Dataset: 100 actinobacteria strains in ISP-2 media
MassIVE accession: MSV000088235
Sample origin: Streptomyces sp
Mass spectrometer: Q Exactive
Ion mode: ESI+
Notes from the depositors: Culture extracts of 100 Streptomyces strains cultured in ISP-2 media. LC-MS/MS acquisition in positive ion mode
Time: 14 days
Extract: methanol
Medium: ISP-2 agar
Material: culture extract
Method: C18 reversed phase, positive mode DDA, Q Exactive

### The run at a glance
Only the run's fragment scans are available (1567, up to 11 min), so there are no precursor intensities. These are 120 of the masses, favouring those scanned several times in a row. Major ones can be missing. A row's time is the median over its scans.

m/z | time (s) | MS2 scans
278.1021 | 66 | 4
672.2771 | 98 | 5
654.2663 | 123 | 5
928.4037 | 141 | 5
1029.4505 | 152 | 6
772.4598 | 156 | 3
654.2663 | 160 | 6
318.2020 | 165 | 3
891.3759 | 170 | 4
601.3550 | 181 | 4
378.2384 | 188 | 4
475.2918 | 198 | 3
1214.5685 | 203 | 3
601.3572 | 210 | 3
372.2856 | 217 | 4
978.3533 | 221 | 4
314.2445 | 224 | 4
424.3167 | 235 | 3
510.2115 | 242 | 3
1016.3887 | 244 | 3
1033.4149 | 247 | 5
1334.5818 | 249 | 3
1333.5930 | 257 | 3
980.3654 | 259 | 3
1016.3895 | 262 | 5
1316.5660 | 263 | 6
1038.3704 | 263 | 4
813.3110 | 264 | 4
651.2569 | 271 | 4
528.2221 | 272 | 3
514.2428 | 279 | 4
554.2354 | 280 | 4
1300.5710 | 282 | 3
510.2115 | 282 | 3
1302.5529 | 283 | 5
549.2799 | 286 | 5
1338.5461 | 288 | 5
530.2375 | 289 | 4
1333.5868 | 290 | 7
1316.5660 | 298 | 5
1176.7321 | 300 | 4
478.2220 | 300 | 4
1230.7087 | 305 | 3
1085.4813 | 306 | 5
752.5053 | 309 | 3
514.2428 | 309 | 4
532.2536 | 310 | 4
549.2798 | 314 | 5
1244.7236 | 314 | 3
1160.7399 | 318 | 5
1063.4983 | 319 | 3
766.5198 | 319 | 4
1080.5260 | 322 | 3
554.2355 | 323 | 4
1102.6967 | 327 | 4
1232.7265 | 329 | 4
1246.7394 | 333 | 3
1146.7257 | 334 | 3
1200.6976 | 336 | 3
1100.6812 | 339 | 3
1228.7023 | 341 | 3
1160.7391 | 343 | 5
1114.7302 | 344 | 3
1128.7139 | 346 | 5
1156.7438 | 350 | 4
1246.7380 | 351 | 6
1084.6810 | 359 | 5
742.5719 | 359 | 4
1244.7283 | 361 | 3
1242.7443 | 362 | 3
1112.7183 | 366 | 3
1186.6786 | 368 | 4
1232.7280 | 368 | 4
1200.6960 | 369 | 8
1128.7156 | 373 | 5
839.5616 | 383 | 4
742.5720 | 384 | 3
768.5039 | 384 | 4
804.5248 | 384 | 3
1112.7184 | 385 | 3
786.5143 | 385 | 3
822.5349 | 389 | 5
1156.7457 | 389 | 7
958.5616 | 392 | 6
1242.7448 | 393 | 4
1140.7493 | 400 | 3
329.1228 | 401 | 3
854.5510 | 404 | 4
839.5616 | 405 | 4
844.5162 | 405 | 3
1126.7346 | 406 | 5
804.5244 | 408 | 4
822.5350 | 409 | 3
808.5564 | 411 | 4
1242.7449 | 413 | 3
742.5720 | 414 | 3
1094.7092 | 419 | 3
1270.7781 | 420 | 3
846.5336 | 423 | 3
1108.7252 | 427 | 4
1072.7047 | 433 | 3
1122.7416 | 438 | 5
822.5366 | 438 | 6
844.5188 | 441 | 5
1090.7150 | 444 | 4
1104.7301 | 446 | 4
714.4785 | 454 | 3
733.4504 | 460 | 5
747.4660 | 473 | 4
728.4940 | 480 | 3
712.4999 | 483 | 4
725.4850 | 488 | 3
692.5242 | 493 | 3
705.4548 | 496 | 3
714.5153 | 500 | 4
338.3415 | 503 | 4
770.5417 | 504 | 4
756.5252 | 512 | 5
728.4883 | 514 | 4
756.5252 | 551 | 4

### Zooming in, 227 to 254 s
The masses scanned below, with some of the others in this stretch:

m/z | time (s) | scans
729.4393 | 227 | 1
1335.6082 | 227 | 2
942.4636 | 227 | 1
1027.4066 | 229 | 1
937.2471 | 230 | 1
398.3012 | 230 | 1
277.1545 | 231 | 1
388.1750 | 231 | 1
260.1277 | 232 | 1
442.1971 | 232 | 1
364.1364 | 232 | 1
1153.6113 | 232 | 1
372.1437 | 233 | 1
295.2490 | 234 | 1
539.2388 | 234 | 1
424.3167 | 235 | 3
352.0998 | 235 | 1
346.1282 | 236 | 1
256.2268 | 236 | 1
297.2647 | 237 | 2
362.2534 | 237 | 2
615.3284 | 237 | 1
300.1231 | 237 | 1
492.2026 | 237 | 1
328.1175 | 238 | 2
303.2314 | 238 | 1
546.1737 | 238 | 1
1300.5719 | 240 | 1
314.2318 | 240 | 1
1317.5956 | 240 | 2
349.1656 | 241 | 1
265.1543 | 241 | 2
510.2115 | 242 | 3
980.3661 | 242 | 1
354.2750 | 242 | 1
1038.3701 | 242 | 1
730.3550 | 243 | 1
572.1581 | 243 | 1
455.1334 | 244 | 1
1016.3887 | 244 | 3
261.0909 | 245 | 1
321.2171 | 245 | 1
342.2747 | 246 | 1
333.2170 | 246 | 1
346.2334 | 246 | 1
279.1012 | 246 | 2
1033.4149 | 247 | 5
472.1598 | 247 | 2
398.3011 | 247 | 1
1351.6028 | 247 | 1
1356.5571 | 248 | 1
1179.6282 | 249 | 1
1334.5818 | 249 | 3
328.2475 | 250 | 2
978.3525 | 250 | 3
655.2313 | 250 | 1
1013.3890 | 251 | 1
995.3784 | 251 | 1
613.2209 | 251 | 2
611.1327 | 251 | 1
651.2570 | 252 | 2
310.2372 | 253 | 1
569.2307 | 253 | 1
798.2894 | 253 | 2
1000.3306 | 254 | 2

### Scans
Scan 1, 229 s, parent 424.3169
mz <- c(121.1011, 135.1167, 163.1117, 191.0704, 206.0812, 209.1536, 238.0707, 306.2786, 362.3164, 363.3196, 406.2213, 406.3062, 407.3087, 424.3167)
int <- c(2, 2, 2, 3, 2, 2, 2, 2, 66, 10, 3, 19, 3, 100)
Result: Tentative composition C23H42N3O4+. Confidence 0.61.

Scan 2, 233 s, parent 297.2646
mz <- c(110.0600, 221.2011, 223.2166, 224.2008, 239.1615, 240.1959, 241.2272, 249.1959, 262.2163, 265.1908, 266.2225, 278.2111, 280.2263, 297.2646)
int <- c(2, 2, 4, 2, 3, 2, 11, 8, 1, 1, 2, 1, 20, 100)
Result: Low-mass fragments fit 110.0600 C6H8NO+. Ranked ion formulas (unconfirmed): C16H33N4O+, score 0.12.

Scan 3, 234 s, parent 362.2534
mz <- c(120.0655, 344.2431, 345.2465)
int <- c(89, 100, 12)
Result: Likely formula C18H35NO6 ([M+H]+, ion C18H36NO6+). Confidence 0.88.

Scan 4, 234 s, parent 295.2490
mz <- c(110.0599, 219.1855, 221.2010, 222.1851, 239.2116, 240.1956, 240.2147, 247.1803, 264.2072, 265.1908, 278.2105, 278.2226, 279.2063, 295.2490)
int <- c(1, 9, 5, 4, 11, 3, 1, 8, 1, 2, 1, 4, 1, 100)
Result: Mass differences fit NH3 to 278.2226, CH5N to 264.2072. Ranked ion formulas (unconfirmed): C16H31N4O+, score 0.88. Top candidate: [M+H]+ of C16H30N4O. Assuming C16H31N4O+: assigned product ions: 239.2116 C14H27N2O+, 222.1851 C14H24NO+, 221.2010 C14H25N2+, 219.1855 C14H23N2+.

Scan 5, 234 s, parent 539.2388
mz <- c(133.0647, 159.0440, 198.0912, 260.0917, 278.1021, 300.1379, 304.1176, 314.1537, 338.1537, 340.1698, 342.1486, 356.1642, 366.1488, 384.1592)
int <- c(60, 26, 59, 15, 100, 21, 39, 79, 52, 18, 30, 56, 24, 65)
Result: Unknown.

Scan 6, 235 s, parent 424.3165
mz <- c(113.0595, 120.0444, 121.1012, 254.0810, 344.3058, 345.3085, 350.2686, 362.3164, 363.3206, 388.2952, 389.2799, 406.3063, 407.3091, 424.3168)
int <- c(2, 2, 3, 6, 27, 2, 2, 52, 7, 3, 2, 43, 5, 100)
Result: Peaks explained: 406.3063 C23H40N3O3+, 388.2952 C23H38N3O2+, 362.3164 C22H40N3O+, 344.3058 C22H38N3+, 121.1012 C9H13+, 120.0444 C7H6NO+. Likely formula C23H41N3O4 ([M+H]+, ion C23H42N3O4+). Confidence 0.71.

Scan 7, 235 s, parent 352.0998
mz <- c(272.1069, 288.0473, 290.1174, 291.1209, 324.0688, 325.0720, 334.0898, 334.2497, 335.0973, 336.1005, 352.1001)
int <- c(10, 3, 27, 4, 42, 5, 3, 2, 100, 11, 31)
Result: Mass differences fit C2H4 to 324.0688. Ranked ion formulas (unconfirmed): C20H18NO3S+, score 0.63; C9H23NO11P+, score 0.24; C14H19NNaO8+, score 0.12. Top candidate: [M+H]+ of C20H17NO3S.

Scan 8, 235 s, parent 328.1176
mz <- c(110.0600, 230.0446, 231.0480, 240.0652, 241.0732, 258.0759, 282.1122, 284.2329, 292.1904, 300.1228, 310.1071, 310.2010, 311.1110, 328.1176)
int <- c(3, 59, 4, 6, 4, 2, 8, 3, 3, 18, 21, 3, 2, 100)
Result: Composition C18H18NO5+; not identified further. Confidence 0.92.

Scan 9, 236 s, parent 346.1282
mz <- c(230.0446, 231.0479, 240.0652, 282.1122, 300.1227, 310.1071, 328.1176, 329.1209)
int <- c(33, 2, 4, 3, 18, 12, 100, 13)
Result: Likely formula C18H19NO6 ([M+H]+, ion C18H20NO6+). Confidence 0.98.
Structure candidates for C18H19NO6 [M+H]+, most likely first:
  Cc1cc2c(c(C(=O)C(C)CC(C)C(=O)O)c1O)C(=O)C=C(N)C2=O (in silico) (0.12)
  none of these (0.88)

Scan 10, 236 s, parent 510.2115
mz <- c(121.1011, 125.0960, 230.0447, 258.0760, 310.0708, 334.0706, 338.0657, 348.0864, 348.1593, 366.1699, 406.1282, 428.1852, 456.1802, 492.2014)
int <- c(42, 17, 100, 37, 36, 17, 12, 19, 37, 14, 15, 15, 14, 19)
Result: Level 3: C28H31NO8 | [M+H]+ | Hygrocin D or isomer | CCC1C=CC(O)C(C)OC(=O)C(C)=CC2C(=O)NC3=CC(=O)c4c(cc(C)c(O)c4C(=O)CC1)C32O. Class: Phenylpropanoids and polyketides > Macrolactams.

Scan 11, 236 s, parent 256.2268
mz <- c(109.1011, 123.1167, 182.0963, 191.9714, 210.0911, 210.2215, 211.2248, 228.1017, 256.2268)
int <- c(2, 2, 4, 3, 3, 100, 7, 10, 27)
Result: Likely formula C15H29NO2 ([M+H]+, ion C15H30NO2+). Confidence 0.94.

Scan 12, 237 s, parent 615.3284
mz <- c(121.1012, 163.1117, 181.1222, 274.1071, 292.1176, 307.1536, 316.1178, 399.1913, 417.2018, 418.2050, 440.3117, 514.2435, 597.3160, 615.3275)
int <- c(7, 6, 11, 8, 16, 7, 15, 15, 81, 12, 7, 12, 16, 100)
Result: Low-mass fragments fit 163.1117 C11H15O+, 121.1012 C9H13+. Ranked ion formulas (unconfirmed): C33H47N2O9+, score 0.27.

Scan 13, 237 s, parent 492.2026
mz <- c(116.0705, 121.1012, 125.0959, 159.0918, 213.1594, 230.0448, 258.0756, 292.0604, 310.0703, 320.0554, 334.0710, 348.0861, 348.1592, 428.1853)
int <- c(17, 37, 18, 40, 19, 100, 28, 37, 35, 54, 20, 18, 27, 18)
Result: Appears at about the same time as scan 10, and the two masses fit one molecule, C28H31NO8, as [M+H]+ there and [M+H-H2O]+ here. From this scan alone: Low-mass fragments fit 159.0918 C10H11N2+, 125.0959 C8H13O+, 121.1012 C9H13+, 116.0705 C5H10NO2+.

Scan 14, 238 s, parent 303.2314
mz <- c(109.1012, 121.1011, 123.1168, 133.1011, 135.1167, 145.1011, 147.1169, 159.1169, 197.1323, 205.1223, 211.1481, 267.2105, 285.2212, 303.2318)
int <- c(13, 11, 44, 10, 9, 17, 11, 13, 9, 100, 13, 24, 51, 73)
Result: Composition C20H31O2+; not identified further. Confidence 1.00.

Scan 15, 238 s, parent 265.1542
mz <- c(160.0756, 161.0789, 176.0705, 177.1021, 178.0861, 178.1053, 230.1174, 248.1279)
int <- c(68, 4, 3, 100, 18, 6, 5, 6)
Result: Assigned product ions: 177.1021 C10H13N2O+, 160.0756 C10H10NO+. Likely formula C14H20N2O3 ([M+H]+, ion C14H21N2O3+). Confidence 0.97. Likely class: Benzene and substituted derivatives.

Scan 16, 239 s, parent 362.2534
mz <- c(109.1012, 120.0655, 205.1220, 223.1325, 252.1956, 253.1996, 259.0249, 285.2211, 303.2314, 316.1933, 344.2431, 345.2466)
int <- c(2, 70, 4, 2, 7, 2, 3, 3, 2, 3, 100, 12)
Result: Fragments: 344.2431 C18H34NO5+, 252.1956 C15H26NO2+, 120.0655 C4H10NO3+. Likely formula C18H35NO6 ([M+H]+, ion C18H36NO6+). Confidence 0.87.

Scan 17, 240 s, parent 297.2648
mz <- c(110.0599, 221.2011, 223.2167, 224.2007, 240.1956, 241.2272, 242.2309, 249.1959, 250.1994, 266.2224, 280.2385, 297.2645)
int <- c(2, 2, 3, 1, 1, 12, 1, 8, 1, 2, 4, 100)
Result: Tentative composition C16H33N4O+. Confidence 0.58.

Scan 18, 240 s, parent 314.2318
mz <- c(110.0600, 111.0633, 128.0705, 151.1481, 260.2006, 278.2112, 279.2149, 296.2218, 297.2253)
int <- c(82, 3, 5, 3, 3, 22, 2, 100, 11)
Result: Tentative composition C17H32NO4+. Confidence 0.80.

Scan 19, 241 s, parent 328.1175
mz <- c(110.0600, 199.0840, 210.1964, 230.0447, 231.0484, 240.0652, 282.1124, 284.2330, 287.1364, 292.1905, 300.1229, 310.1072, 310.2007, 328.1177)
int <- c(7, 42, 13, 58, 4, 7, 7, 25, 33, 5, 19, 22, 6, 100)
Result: Comes out with scan 9, and together they fit one molecule, C18H19NO6, as [M+H]+ there and [M+H-H2O]+ here. The ion is then C18H18NO5+.

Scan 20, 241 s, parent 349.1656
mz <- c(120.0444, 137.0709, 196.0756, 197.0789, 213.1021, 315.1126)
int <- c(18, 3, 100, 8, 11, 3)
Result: Likely formula C20H20N4O2 ([M+H]+, ion C20H21N4O2+). Confidence 0.73.

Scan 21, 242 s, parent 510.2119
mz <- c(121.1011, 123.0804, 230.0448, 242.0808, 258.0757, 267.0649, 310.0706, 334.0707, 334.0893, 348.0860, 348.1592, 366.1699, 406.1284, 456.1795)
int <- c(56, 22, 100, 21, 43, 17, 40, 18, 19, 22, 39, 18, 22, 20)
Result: Fragment formulas: 310.0706 C17H12NO5+, 258.0757 C14H12NO4+, 230.0448 C12H8NO4+, 121.1011 C9H13+. Level 3: C28H31NO8 | [M+H]+ | Hygrocin D or isomer | C12=CC(=O)c3c4cc(C)c(O)c3C(=O)CCC(CC)C=CC(O)C(C)OC(=O)C(C)=CC(C(=O)N1)C24O

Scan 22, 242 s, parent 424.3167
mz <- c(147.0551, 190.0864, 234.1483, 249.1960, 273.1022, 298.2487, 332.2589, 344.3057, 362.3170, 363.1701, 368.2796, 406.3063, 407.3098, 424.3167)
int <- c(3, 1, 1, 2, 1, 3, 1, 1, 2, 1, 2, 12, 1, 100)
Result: Fragments: 406.3063 C23H40N3O3+, 362.3170 C22H40N3O+, 298.2487 C16H32N3O2+, 147.0551 C8H7N2O+. Likely formula C23H41N3O4 ([M+H]+, ion C23H42N3O4+). Confidence 0.98.

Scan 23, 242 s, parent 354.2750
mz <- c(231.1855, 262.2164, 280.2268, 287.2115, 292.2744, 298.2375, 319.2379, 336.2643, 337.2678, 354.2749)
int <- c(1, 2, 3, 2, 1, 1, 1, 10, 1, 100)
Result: Likely formula C19H35N3O3 ([M+H]+, ion C19H36N3O3+). Confidence 0.98.
Structure candidates for C19H35N3O3 [M+H]+, most likely first:
  C=C(C)C1CCC(C)(O)C2CC(O)C(O)(CCCNC(=N)NC)C2C1 (in silico) (0.08)
  C=C(CCCO)C1CCC(C)(O)C2CCC(O)(CCNC(=N)N)C2C1 (in silico) (0.03)
  none of these (0.89)

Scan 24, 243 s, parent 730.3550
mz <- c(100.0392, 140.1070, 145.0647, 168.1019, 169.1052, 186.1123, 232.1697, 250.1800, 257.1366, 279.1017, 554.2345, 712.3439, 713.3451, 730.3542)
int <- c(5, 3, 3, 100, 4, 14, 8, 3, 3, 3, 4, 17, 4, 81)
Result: Mass differences fit H2O to 712.3439. Tentative composition C38H48N7O8+. Confidence 0.82.

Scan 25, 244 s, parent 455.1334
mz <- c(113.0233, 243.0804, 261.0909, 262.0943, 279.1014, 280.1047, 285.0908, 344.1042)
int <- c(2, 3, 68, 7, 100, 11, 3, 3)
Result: Assigned ions: 279.1014 C18H15O3+, 261.0909 C18H13O2+. Likely formula C24H22O9 ([M+H]+, ion C24H23O9+). Confidence 0.98. Likely class: Benzene and substituted derivatives.
Structure candidates for C24H22O9 [M+H]+, most likely first:
  Echoside C, O=C(O)C1OC(Oc2c(-c3ccccc3)cc(O)c(-c3ccccc3)c2O)C(O)C(O)C1O (0.08)
  O=C(O)C1OC(Oc2cc(-c3ccccc3)c(O)c(O)c2-c2ccccc2)C(O)C(O)C1O (0.04)
  none of these (0.88)

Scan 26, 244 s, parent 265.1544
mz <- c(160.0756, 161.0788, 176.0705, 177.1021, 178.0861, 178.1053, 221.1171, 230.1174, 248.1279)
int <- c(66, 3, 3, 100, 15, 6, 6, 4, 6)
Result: Peaks explained: 221.1171 C13H17O3+, 178.0861 C10H12NO2+, 177.1021 C10H13N2O+, 160.0756 C10H10NO+. Likely formula C14H20N2O3 ([M+H]+, ion C14H21N2O3+). Confidence 0.97. Likely class: Benzene and substituted derivatives.

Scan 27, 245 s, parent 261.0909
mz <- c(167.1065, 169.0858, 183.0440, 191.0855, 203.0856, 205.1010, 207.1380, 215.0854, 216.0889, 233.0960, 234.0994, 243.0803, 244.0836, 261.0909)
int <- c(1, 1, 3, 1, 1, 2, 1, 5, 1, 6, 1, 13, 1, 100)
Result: Fragments: 243.0803 C18H11O+, 233.0960 C17H13O+, 215.0854 C17H11+, 183.0440 C12H7O2+. Composition C18H13O2+; not identified further. Confidence 1.00.

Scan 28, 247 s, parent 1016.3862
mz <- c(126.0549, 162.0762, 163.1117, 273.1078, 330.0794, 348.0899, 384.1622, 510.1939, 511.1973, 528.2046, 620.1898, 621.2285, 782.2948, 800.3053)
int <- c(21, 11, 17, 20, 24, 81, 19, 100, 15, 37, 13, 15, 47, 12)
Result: Low-mass fragments fit 163.1117 C11H15O+, 162.0762 C6H12NO4+, 126.0549 C6H8NO2+.

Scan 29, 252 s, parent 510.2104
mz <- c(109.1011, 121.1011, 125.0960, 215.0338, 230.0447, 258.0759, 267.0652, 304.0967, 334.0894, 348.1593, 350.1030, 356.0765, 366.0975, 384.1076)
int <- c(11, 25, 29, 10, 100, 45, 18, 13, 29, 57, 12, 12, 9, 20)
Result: Tentatively Hygrocin D, CCC1C=CC(O)C(C)OC(=O)C(C)=CC2C(=O)NC3=CC(=O)c4c(cc(C)c(O)c4C(=O)CC1)C32O or a related isomer (C28H31NO8, [M+H]+). A better scan would help confirm this. Confidence 0.51.
Structure candidates for C28H31NO8 [M+H]+, most likely first:
  Hygrocin D, CCC1C=CC(O)C(C)OC(=O)C(C)=CC2C(=O)NC3=CC(=O)c4c(cc(C)c(O)c4C(=O)CC1)C32O (0.32)
  Hygrocin A, CCC1C=CC(O)C(C)OC(=O)C(C)=CCC(=O)NC2=CC(=O)c3c(cc(C)c(O)c3C(=O)CC1)C2=O (0.04)
  Hygrocin F, CCC1C=CC(C(C)O)OC(=O)C(C)=CC2C(=O)NC3=CC(=O)c4c(cc(C)c(O)c4C(=O)CC1)C32O (0.04)
  none of these (0.60)

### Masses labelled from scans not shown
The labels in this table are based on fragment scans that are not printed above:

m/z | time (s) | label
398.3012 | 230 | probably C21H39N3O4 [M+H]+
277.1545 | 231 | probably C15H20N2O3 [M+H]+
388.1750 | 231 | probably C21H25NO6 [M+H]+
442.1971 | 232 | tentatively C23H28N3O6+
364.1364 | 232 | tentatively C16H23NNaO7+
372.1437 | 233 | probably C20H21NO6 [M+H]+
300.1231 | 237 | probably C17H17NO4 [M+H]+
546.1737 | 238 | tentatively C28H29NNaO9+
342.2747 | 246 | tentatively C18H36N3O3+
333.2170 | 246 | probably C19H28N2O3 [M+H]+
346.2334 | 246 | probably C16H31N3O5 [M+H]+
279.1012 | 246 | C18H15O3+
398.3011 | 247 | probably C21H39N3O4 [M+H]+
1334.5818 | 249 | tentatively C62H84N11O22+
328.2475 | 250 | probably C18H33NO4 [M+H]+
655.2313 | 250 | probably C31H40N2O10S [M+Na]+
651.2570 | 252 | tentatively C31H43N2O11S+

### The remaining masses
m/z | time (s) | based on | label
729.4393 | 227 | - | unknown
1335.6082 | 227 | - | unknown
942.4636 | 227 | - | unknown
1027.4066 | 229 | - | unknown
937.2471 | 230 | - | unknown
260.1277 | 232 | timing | probably [M+H-NH3]+ of the molecule that gives 277.1545 (C15H20N2O3)
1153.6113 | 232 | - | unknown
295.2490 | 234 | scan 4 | unknown
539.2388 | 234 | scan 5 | unknown
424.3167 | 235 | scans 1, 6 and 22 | probably C23H41N3O4 [M+H]+
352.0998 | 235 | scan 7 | unknown
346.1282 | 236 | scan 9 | probably C18H19NO6 [M+H]+
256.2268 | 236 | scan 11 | probably C15H29NO2 [M+H]+
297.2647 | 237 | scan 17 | tentatively C16H33N4O+
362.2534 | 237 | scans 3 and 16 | probably C18H35NO6 [M+H]+
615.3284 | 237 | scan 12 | unknown
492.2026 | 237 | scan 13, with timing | probably [M+H-H2O]+ of the molecule that gives 510.2115 (tentatively Hygrocin D or an isomer)
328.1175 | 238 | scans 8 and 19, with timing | probably [M+H-H2O]+ of the molecule that gives 346.1282 (C18H19NO6)
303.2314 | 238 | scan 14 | C20H31O2+
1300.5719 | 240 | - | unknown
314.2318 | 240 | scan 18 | tentatively C17H32NO4+
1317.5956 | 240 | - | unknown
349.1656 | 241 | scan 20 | probably C20H20N4O2 [M+H]+
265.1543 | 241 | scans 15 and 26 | probably C14H20N2O3 [M+H]+
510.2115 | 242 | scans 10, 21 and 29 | tentatively Hygrocin D or an isomer, C28H31NO8 [M+H]+
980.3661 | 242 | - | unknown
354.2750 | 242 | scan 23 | probably C19H35N3O3 [M+H]+
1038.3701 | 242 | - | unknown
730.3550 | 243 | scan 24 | tentatively C38H48N7O8+
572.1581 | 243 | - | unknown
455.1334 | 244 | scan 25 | probably C24H22O9 [M+H]+
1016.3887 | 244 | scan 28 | unknown
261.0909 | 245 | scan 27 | C18H13O2+
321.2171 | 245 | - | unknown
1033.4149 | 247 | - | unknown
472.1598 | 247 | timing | probably [M+NH4]+ of the molecule that gives 455.1334 (C24H22O9)
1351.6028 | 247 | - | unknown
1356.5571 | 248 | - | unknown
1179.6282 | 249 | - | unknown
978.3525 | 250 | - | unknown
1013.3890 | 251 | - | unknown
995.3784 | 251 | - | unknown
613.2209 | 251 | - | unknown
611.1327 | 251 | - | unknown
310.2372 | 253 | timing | probably [M+H-H2O]+ of the molecule that gives 328.2475 (C18H33NO4)
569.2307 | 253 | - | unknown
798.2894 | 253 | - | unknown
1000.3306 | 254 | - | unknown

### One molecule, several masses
- At 231 s, 2 masses probably come from one molecule, C15H20N2O3: 277.1545 [M+H]+ and 260.1277 [M+H-NH3]+.
- At 236 s, 2 masses probably come from one molecule, C18H19NO6: 346.1282 [M+H]+ and 328.1175 [M+H-H2O]+.
- At 242 s, 2 masses probably come from one molecule, tentatively Hygrocin D or an isomer (C28H31NO8): 510.2115 [M+H]+ and 492.2026 [M+H-H2O]+.
- At 244 s, 2 masses probably come from one molecule, C24H22O9: 455.1334 [M+H]+ and 472.1598 [M+NH4]+.
- At 250 s, 2 masses probably come from one molecule, C18H33NO4: 328.2475 [M+H]+ and 310.2372 [M+H-H2O]+.